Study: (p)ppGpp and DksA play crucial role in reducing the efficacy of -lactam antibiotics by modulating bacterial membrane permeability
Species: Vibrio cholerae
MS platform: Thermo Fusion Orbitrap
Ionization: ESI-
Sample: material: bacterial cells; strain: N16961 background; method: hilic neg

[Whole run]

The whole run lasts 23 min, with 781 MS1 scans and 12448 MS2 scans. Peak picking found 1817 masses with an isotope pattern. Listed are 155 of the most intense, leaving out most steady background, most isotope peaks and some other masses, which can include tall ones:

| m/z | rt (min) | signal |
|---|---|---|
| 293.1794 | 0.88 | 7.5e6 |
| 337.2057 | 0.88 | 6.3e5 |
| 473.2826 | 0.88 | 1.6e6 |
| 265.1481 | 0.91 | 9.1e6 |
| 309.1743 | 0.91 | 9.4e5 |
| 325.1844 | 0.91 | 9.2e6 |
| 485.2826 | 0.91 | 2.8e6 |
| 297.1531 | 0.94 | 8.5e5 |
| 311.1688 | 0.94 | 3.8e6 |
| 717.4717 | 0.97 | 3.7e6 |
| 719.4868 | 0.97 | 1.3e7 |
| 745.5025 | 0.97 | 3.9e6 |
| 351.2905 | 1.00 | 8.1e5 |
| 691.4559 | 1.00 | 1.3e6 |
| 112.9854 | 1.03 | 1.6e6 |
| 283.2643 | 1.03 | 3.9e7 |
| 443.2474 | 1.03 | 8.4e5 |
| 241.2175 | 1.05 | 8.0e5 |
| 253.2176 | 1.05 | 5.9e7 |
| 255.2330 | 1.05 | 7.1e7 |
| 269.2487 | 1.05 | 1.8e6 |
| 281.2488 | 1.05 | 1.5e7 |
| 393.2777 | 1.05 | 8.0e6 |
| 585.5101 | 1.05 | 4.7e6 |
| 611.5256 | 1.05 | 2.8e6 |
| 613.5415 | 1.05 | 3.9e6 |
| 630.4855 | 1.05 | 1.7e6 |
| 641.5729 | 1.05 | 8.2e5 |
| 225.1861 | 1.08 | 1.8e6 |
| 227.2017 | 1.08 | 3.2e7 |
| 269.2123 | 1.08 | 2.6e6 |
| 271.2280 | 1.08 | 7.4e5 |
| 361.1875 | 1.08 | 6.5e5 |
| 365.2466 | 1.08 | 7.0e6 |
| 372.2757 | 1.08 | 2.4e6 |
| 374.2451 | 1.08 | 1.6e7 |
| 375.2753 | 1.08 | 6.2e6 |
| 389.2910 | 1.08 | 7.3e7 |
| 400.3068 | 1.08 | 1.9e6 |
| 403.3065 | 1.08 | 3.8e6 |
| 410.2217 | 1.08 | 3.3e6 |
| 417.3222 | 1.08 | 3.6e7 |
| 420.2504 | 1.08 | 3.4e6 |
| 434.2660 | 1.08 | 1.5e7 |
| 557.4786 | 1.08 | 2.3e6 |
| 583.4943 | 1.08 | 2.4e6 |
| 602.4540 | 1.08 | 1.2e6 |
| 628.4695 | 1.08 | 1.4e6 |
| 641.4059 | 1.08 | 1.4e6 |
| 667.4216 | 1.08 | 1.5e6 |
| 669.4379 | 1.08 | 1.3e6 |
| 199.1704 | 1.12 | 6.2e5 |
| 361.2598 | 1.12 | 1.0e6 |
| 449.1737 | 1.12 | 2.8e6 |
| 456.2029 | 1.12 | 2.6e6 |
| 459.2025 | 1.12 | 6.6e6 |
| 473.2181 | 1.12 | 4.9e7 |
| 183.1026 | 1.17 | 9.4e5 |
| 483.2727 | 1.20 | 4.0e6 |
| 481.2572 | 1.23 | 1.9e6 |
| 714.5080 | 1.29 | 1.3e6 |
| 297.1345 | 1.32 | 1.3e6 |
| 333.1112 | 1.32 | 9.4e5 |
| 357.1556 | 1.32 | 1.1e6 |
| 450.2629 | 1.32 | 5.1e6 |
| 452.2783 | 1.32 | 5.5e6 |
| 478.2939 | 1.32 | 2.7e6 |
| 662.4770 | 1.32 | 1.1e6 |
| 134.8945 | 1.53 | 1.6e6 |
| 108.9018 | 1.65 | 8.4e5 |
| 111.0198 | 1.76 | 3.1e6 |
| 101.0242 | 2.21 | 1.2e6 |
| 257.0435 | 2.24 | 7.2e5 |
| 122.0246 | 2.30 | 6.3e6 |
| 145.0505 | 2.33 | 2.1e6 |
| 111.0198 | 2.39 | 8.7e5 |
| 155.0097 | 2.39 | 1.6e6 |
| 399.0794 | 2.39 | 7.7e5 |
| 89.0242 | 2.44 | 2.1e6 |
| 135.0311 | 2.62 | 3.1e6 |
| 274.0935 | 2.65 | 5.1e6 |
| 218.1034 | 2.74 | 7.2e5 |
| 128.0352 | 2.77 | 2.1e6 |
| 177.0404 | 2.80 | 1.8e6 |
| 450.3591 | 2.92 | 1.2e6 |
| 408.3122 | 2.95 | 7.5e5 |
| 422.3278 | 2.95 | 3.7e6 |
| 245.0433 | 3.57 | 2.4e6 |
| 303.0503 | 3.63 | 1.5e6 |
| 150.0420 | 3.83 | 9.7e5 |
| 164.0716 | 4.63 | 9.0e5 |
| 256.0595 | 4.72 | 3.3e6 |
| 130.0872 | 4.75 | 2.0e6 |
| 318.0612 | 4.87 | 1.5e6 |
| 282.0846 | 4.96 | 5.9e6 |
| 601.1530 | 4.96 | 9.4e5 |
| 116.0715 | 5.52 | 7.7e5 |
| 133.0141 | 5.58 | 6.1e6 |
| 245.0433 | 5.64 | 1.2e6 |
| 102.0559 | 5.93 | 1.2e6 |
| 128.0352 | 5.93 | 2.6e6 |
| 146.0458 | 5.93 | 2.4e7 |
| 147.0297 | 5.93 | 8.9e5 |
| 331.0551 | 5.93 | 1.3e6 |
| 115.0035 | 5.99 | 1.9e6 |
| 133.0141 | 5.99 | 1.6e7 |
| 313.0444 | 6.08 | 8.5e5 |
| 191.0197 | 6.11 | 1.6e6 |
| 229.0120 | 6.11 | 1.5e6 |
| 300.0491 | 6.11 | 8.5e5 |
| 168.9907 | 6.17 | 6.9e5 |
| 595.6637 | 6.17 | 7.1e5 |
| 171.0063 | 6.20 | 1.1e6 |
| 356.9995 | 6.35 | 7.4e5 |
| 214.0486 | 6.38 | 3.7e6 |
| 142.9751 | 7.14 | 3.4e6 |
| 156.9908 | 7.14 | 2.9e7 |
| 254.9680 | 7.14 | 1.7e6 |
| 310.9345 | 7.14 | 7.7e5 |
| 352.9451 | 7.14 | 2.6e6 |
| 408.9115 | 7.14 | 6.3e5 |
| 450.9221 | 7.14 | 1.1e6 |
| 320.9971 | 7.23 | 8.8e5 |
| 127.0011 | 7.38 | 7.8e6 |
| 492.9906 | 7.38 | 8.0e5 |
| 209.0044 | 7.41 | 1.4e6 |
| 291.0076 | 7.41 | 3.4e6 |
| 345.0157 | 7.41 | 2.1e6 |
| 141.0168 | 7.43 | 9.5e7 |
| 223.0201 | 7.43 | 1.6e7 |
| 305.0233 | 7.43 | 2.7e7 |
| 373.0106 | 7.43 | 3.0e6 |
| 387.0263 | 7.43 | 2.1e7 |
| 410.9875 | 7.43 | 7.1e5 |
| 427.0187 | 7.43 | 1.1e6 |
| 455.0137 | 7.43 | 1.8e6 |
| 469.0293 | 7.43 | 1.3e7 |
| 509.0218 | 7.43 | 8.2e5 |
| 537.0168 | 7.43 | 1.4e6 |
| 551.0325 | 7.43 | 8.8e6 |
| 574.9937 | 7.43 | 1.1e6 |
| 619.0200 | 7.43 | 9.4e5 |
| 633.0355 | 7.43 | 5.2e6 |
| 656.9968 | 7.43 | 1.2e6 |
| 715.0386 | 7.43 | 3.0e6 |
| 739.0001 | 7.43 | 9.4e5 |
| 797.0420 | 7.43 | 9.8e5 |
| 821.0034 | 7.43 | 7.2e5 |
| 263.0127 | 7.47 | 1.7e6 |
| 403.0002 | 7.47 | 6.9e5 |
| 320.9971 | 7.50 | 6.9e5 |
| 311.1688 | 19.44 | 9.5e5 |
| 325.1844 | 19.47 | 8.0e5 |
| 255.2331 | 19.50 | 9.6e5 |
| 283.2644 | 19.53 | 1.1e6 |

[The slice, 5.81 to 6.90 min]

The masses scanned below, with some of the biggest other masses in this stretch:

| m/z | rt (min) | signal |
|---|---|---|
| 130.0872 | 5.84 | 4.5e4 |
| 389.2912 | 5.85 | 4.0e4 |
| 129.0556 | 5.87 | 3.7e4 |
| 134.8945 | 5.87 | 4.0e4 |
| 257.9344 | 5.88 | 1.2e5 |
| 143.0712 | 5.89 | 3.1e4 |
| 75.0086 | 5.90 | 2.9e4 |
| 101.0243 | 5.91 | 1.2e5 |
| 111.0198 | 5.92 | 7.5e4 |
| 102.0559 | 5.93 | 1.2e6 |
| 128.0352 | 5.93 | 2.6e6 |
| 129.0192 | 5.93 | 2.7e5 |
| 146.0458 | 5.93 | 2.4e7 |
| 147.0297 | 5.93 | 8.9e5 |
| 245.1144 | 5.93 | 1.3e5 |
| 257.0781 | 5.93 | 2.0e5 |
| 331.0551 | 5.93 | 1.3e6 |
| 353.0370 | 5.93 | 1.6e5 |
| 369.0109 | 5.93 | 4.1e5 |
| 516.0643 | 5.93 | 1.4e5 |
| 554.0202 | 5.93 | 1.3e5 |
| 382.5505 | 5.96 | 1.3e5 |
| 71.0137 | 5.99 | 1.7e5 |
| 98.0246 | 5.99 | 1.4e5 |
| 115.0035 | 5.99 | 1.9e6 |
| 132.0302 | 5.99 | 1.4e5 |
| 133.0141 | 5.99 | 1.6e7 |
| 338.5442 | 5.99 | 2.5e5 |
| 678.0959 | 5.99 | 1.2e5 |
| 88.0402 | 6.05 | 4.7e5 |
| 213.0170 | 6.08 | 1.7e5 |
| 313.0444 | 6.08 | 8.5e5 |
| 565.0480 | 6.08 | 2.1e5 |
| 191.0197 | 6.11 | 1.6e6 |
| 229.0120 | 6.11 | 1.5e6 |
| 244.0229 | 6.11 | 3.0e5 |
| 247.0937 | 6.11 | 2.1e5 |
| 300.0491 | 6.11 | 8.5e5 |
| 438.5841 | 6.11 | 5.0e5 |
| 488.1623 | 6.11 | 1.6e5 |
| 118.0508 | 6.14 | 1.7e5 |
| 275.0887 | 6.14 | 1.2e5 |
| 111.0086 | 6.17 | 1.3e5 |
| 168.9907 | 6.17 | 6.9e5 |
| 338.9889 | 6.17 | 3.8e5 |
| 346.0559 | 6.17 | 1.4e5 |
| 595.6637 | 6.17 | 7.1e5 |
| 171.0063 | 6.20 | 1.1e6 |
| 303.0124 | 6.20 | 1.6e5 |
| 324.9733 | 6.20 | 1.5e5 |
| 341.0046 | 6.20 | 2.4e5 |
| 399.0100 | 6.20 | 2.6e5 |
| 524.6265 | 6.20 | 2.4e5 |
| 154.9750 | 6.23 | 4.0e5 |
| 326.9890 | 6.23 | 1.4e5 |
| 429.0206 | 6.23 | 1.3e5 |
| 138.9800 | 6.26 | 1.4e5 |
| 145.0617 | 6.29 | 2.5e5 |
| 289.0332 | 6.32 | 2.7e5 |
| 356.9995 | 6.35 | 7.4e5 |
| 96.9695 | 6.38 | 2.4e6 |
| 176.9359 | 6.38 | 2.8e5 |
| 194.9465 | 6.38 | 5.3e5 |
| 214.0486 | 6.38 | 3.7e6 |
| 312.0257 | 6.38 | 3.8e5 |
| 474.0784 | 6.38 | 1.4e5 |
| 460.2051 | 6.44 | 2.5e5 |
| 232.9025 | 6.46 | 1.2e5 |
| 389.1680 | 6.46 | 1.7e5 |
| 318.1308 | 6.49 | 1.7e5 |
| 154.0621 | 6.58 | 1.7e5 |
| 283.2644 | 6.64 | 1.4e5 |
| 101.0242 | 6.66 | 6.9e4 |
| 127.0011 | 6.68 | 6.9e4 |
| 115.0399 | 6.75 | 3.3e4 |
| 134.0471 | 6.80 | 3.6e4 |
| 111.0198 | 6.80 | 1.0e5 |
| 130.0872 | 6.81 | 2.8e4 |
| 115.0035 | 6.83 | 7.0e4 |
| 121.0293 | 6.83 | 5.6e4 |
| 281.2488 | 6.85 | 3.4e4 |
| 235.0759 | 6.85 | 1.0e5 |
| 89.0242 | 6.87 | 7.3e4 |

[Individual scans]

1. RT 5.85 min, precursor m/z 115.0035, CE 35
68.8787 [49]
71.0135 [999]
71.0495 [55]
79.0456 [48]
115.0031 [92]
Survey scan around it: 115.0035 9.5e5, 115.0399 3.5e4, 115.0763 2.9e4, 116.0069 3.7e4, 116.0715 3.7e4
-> Mass differences fit CO2 to 71.0135. Ion C4H3O4-, likely [M-H]- of C4H4O4; structure open.
Ranked candidates for C4H4O4 [M-H]-: 0.26 Fumaric acid, O=C(O)C=CC(=O)O; 0.74 other

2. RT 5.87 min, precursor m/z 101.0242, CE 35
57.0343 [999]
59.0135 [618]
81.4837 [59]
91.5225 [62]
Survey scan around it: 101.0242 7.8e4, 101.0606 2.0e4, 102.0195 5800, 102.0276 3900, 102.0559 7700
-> Mass differences fit C2H2O to 59.0135, CO2 to 57.0343. Ion formula C4H5O3-; adduct and structure open.

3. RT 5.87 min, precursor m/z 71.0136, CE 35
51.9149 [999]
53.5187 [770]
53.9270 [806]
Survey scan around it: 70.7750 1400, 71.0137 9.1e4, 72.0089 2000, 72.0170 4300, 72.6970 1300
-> Comes out with scan 1, which has this ion among its fragments, so it may be a piece formed before the scan. From this scan alone: Tentative composition C3H3O2-. May be an in-source fragment. Some main peaks are unassigned, so the spectrum may be mixed.

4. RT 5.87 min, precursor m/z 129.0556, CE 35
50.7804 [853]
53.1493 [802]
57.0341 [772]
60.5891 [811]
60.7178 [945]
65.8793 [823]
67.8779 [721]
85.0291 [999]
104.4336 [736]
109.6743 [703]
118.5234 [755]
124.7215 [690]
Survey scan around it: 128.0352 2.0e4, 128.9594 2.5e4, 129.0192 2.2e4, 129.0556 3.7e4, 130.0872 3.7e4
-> Ion formula C6H9O3-; adduct and structure open. This scan alone may not settle the call. Some main peaks are unassigned, so the spectrum may be mixed. The spectrum may be mixed.

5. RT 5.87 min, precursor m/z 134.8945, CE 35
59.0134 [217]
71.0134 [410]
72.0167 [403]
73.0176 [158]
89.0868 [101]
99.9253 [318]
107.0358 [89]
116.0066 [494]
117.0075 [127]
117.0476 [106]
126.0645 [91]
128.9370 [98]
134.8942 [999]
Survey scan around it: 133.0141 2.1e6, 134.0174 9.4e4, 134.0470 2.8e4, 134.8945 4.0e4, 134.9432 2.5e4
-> No confident match or formula. The spectrum may be mixed.

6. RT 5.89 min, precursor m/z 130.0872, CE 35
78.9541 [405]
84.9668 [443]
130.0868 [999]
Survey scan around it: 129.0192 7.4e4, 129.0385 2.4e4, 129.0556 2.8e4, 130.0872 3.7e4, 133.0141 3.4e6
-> Ion formula C6H12NO2-; adduct and structure open. May be an in-source fragment.

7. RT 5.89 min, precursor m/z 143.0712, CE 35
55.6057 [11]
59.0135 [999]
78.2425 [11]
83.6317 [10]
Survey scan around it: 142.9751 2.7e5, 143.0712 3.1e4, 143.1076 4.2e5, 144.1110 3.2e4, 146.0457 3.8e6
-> Ion formula C7H11O3-; adduct and structure open. This scan alone may not settle the call. The spectrum may be mixed.

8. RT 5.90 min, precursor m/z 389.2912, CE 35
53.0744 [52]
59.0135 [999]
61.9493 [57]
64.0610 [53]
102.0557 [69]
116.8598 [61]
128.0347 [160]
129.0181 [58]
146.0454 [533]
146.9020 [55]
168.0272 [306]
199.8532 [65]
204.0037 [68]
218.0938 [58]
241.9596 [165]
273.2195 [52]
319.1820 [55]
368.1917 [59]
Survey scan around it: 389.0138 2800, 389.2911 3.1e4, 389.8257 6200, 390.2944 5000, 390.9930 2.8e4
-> Ion formula C21H41O6-; adduct and structure open. This scan alone may not settle the call. Some main peaks are unassigned, so the spectrum may be mixed.

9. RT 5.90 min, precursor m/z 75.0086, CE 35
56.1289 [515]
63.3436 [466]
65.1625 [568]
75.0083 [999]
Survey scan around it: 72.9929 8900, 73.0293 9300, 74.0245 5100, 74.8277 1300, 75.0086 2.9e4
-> Ion formula C2H3O3-; adduct and structure open. May be an in-source fragment. Some main peaks are unassigned, so the spectrum may be mixed.

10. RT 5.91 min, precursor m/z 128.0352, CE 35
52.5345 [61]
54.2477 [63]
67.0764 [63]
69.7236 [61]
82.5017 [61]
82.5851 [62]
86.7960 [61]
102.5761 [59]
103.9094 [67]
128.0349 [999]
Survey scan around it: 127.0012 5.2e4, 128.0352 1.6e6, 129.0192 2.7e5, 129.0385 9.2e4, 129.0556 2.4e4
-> Ion formula C5H6NO3-; adduct and structure open. This ion alone may not settle the call.

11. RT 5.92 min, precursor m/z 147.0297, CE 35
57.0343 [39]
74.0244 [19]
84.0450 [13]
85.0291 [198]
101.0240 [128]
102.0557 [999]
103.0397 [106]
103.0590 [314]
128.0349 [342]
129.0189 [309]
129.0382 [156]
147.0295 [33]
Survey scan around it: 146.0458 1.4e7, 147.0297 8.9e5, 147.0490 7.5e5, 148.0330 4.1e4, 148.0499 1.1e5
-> Mass differences fit H2O to 129.0189, CO2 to 103.0397, CH2O2 to 101.0240. Ion formula C5H7O5-; adduct and structure open. Some main peaks are unassigned, so the spectrum may be mixed.

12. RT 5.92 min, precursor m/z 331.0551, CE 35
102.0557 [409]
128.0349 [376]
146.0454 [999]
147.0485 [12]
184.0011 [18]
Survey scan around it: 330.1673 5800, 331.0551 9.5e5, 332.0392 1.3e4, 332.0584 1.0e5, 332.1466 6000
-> Tentative composition C8H16N2O10P-. This ion alone may not settle the call.

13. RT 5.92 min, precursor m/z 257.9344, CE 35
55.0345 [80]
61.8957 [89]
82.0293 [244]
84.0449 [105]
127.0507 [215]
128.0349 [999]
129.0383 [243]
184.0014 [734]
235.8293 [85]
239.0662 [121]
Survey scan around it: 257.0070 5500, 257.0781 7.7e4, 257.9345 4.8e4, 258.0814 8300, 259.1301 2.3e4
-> Unknown.

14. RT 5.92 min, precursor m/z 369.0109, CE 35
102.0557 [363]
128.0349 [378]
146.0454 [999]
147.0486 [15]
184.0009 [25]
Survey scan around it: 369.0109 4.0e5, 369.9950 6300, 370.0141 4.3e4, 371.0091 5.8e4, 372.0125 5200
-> Unassigned.

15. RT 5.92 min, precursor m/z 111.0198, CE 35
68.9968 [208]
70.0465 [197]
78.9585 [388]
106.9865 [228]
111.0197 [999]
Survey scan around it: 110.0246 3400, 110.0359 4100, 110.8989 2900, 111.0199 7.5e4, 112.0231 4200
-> Likely inorganic or metal-containing ion. This scan alone may not settle the call.

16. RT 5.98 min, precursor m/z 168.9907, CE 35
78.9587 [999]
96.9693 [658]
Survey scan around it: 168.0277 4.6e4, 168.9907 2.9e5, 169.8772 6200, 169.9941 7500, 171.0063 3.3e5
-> [M-H]- of C3H7O6P; best candidate, uncertain: Glyceraldehyde 3-phosphate, O=CC(O)COP(=O)(O)O.
Ranked candidates for C3H7O6P [M-H]-: 0.61 Glyceraldehyde 3-phosphate, O=CC(O)COP(=O)(O)O; 0.39 other

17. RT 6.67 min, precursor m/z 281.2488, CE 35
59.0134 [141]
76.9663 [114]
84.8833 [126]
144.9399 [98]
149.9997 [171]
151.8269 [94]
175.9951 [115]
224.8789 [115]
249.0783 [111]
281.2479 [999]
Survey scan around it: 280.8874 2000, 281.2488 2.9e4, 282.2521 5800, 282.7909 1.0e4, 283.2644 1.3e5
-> Tentative composition C18H33O2-. This scan alone may not settle the call.

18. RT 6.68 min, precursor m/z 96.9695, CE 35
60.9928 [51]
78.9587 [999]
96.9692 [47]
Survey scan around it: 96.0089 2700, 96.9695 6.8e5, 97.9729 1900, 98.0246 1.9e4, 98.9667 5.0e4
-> Mass differences fit H2O to 78.9587. Ion formula H2O4P-; adduct and structure open. May be an in-source fragment.

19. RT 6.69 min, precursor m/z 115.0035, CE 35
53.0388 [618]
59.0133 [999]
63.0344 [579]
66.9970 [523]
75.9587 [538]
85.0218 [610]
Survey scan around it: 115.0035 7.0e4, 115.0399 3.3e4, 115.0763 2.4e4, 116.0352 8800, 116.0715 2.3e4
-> Tentative composition C4H3O4-. This scan alone may not settle the call. Some main peaks are unassigned, so the spectrum may be mixed.

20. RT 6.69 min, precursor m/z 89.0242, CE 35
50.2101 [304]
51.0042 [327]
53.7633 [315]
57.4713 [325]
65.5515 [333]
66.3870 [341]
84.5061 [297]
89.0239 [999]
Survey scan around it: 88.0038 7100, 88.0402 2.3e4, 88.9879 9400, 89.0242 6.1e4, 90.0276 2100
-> Tentative composition C3H5O3-. This scan alone may not settle the call. Some main peaks are unassigned, so the spectrum may be mixed.

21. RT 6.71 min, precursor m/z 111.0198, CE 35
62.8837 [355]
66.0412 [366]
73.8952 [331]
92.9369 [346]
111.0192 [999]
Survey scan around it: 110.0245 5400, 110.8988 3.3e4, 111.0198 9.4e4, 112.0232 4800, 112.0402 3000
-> Likely inorganic or metal-containing ion.

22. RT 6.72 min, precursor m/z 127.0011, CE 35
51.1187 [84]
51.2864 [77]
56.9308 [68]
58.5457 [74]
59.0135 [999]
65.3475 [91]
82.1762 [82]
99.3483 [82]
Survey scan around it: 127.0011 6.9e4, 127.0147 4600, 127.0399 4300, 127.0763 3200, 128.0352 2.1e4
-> Tentative composition C3H4NaO4-. This ion alone may not settle the call.

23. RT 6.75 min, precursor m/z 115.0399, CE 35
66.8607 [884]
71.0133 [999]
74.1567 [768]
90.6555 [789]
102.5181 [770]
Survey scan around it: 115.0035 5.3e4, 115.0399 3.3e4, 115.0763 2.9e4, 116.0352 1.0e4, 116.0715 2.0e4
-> Tentative composition C5H7O3-. This scan alone may not settle the call. Some main peaks are unassigned, so the spectrum may be mixed. The spectrum may be mixed.

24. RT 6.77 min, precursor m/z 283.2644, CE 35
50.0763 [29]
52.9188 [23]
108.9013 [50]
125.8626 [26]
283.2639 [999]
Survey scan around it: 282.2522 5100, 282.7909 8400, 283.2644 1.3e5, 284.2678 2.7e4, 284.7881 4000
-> Ion formula C18H35O2-; adduct and structure open. This scan alone may not settle the call.

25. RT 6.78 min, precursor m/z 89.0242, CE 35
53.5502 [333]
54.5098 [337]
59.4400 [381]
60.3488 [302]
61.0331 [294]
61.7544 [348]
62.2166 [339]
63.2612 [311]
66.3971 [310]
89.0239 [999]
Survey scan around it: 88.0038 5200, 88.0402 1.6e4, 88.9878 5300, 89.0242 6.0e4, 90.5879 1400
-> Tentative composition C3H5O3-. This scan alone may not settle the call. Some main peaks are unassigned, so the spectrum may be mixed.

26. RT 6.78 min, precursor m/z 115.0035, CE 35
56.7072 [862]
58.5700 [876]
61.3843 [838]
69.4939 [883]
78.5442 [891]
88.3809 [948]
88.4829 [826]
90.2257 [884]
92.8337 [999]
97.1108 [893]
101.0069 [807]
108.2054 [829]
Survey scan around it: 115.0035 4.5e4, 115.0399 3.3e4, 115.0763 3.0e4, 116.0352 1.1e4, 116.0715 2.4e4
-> Tentative composition C4H3O4-. This scan alone may not settle the call. Some main peaks are unassigned, so the spectrum may be mixed. The spectrum may be mixed.

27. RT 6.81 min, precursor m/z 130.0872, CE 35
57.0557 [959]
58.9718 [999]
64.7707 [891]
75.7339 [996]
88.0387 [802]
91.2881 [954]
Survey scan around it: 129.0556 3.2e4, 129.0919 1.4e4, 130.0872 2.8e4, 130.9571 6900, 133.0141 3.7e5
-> Tentative composition C6H12NO2-. This scan alone may not settle the call. Some main peaks are unassigned, so the spectrum may be mixed.

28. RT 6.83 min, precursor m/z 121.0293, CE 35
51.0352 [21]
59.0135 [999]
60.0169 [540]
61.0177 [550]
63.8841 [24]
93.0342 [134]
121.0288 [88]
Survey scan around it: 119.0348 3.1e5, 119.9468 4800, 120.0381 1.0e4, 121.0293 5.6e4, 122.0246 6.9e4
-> Mass differences fit CO to 93.0342. Ion C7H5O2-, likely [M-H]- of C7H6O2; structure open.

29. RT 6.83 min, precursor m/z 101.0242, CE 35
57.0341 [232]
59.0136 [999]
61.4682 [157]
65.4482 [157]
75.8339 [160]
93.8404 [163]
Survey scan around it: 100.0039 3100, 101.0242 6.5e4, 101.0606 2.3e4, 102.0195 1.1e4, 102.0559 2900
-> Mass differences fit C2H2O to 59.0136, CO2 to 57.0341. Tentative composition C4H5O3-.

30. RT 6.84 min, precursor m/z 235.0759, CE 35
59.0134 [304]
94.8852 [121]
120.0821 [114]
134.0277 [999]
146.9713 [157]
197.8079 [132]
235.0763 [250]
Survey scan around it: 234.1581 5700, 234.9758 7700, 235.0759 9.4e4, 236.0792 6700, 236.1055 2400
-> Ion C8H15N2O4S-, likely [M-H]- of C8H16N2O4S; structure open.

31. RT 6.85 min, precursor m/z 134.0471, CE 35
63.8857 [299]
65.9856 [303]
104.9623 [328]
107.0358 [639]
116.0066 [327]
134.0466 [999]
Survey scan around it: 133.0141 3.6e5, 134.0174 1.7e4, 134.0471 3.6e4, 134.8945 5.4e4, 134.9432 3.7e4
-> Mass differences fit HCN to 107.0358. Ion formula C5H4N5-; adduct and structure open. This scan alone may not settle the call.

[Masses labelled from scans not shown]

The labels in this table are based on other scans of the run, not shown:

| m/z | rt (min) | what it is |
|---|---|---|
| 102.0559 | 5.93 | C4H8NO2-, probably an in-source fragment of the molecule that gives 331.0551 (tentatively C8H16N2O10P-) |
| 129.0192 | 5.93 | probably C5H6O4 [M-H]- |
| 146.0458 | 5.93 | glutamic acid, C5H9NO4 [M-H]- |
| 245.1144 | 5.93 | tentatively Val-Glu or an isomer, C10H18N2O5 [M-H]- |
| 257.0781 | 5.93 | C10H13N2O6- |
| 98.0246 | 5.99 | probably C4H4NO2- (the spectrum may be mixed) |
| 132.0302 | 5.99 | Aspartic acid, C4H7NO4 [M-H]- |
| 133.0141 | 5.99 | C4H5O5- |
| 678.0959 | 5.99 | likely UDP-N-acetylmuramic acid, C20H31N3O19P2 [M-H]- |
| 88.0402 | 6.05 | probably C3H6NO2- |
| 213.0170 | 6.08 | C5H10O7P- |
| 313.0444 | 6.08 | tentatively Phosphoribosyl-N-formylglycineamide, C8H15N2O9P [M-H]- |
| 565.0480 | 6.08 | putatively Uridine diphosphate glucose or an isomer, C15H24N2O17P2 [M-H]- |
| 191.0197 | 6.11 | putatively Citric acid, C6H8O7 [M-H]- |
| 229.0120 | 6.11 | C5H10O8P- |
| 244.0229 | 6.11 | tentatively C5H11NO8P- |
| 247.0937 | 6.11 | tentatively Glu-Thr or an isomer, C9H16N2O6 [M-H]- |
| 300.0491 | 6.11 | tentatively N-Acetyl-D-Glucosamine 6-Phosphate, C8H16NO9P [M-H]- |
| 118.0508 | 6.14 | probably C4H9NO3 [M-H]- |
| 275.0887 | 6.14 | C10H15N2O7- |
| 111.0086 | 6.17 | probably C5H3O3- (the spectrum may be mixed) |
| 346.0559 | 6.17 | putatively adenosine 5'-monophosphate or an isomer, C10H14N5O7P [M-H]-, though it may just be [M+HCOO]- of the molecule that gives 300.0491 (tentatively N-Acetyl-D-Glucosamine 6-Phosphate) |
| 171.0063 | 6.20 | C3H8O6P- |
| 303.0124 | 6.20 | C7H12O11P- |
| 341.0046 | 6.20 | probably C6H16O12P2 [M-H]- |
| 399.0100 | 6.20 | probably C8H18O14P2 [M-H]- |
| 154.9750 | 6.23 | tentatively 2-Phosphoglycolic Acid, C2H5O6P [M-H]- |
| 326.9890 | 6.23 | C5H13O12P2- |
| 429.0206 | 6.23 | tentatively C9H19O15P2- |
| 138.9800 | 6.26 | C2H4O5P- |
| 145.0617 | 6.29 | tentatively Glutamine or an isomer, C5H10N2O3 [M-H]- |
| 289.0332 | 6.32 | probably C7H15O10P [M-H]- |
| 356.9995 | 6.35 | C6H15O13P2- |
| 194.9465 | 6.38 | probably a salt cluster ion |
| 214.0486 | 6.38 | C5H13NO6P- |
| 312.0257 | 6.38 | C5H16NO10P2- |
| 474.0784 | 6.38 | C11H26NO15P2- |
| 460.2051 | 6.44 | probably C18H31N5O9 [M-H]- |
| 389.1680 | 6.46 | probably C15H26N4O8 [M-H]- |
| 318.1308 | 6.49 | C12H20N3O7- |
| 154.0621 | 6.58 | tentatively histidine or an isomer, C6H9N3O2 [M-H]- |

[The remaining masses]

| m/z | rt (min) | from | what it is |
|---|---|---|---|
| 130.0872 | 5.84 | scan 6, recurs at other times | probably C6H12NO2- (perhaps background, or a peak's tail) |
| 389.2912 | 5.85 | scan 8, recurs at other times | probably C21H41O6- (the spectrum may be mixed) (perhaps background, or a peak's tail) |
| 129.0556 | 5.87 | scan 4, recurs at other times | probably C6H9O3- (the spectrum may be mixed) (perhaps background, or a peak's tail) |
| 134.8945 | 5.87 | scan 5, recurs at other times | no label (perhaps background, or a peak's tail) |
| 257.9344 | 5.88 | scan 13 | no label |
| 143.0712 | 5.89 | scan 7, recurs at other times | probably C7H11O3- (the spectrum may be mixed) (perhaps background, or a peak's tail) |
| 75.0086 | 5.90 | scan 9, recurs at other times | probably C2H3O3- (the spectrum may be mixed) (perhaps background, or a peak's tail) |
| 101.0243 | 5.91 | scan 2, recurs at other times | C4H5O3- (perhaps background, or a peak's tail) |
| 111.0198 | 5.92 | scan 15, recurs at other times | probably an inorganic or metal-containing ion (perhaps background, or a peak's tail) |
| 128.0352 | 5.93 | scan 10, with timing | C5H6NO3-, probably an in-source fragment of the molecule that gives 331.0551 (tentatively C8H16N2O10P-) |
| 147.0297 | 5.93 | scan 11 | probably C5H7O5- (the spectrum may be mixed) |
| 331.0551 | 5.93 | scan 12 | tentatively C8H16N2O10P- |
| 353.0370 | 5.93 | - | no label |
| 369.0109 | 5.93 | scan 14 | no label |
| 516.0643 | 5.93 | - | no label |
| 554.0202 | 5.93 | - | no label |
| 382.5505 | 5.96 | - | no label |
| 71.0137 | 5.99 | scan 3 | tentatively C3H3O2- (the spectrum may be mixed) |
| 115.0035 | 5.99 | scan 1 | probably C4H4O4 [M-H]- |
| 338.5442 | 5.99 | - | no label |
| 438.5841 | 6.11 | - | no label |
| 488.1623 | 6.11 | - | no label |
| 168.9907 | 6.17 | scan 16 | tentatively Glyceraldehyde 3-phosphate, C3H7O6P [M-H]- |
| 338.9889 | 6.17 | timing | probably [2M-H]- of the molecule that gives 168.9907 (tentatively Glyceraldehyde 3-phosphate) |
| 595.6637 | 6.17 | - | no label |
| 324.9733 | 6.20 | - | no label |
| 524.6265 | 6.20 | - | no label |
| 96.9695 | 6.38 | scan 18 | probably H2O4P- |
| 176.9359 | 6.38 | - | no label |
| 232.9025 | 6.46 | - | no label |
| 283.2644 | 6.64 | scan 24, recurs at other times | probably C18H35O2- (perhaps background, or a peak's tail) |
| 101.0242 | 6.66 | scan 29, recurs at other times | tentatively C4H5O3- (perhaps background, or a peak's tail) |
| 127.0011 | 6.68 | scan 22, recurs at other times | tentatively C3H4NaO4- (perhaps background, or a peak's tail) |
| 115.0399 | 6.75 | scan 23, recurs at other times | tentatively C5H7O3- (the spectrum may be mixed) (perhaps background, or a peak's tail) |
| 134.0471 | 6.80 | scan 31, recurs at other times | probably C5H4N5- (perhaps background, or a peak's tail) |
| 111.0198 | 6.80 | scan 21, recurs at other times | probably an inorganic or metal-containing ion (perhaps background, or a peak's tail) |
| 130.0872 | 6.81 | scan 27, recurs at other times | tentatively C6H12NO2- (the spectrum may be mixed) (perhaps background, or a peak's tail) |
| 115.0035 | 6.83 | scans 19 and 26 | tentatively C4H3O4- (the spectrum may be mixed) |
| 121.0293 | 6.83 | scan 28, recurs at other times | probably C7H6O2 [M-H]- (perhaps background, or a peak's tail) |
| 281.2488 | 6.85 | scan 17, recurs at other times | tentatively C18H33O2- (perhaps background, or a peak's tail) |
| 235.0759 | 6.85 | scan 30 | probably C8H16N2O4S [M-H]- |
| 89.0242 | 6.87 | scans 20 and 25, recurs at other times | tentatively C3H5O3- (the spectrum may be mixed) (perhaps background, or a peak's tail) |

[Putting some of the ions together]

- At 6.17 min, 2 masses probably come from one molecule, tentatively Glyceraldehyde 3-phosphate (C3H7O6P): 168.9907 [M-H]- and 338.9889 [2M-H]-.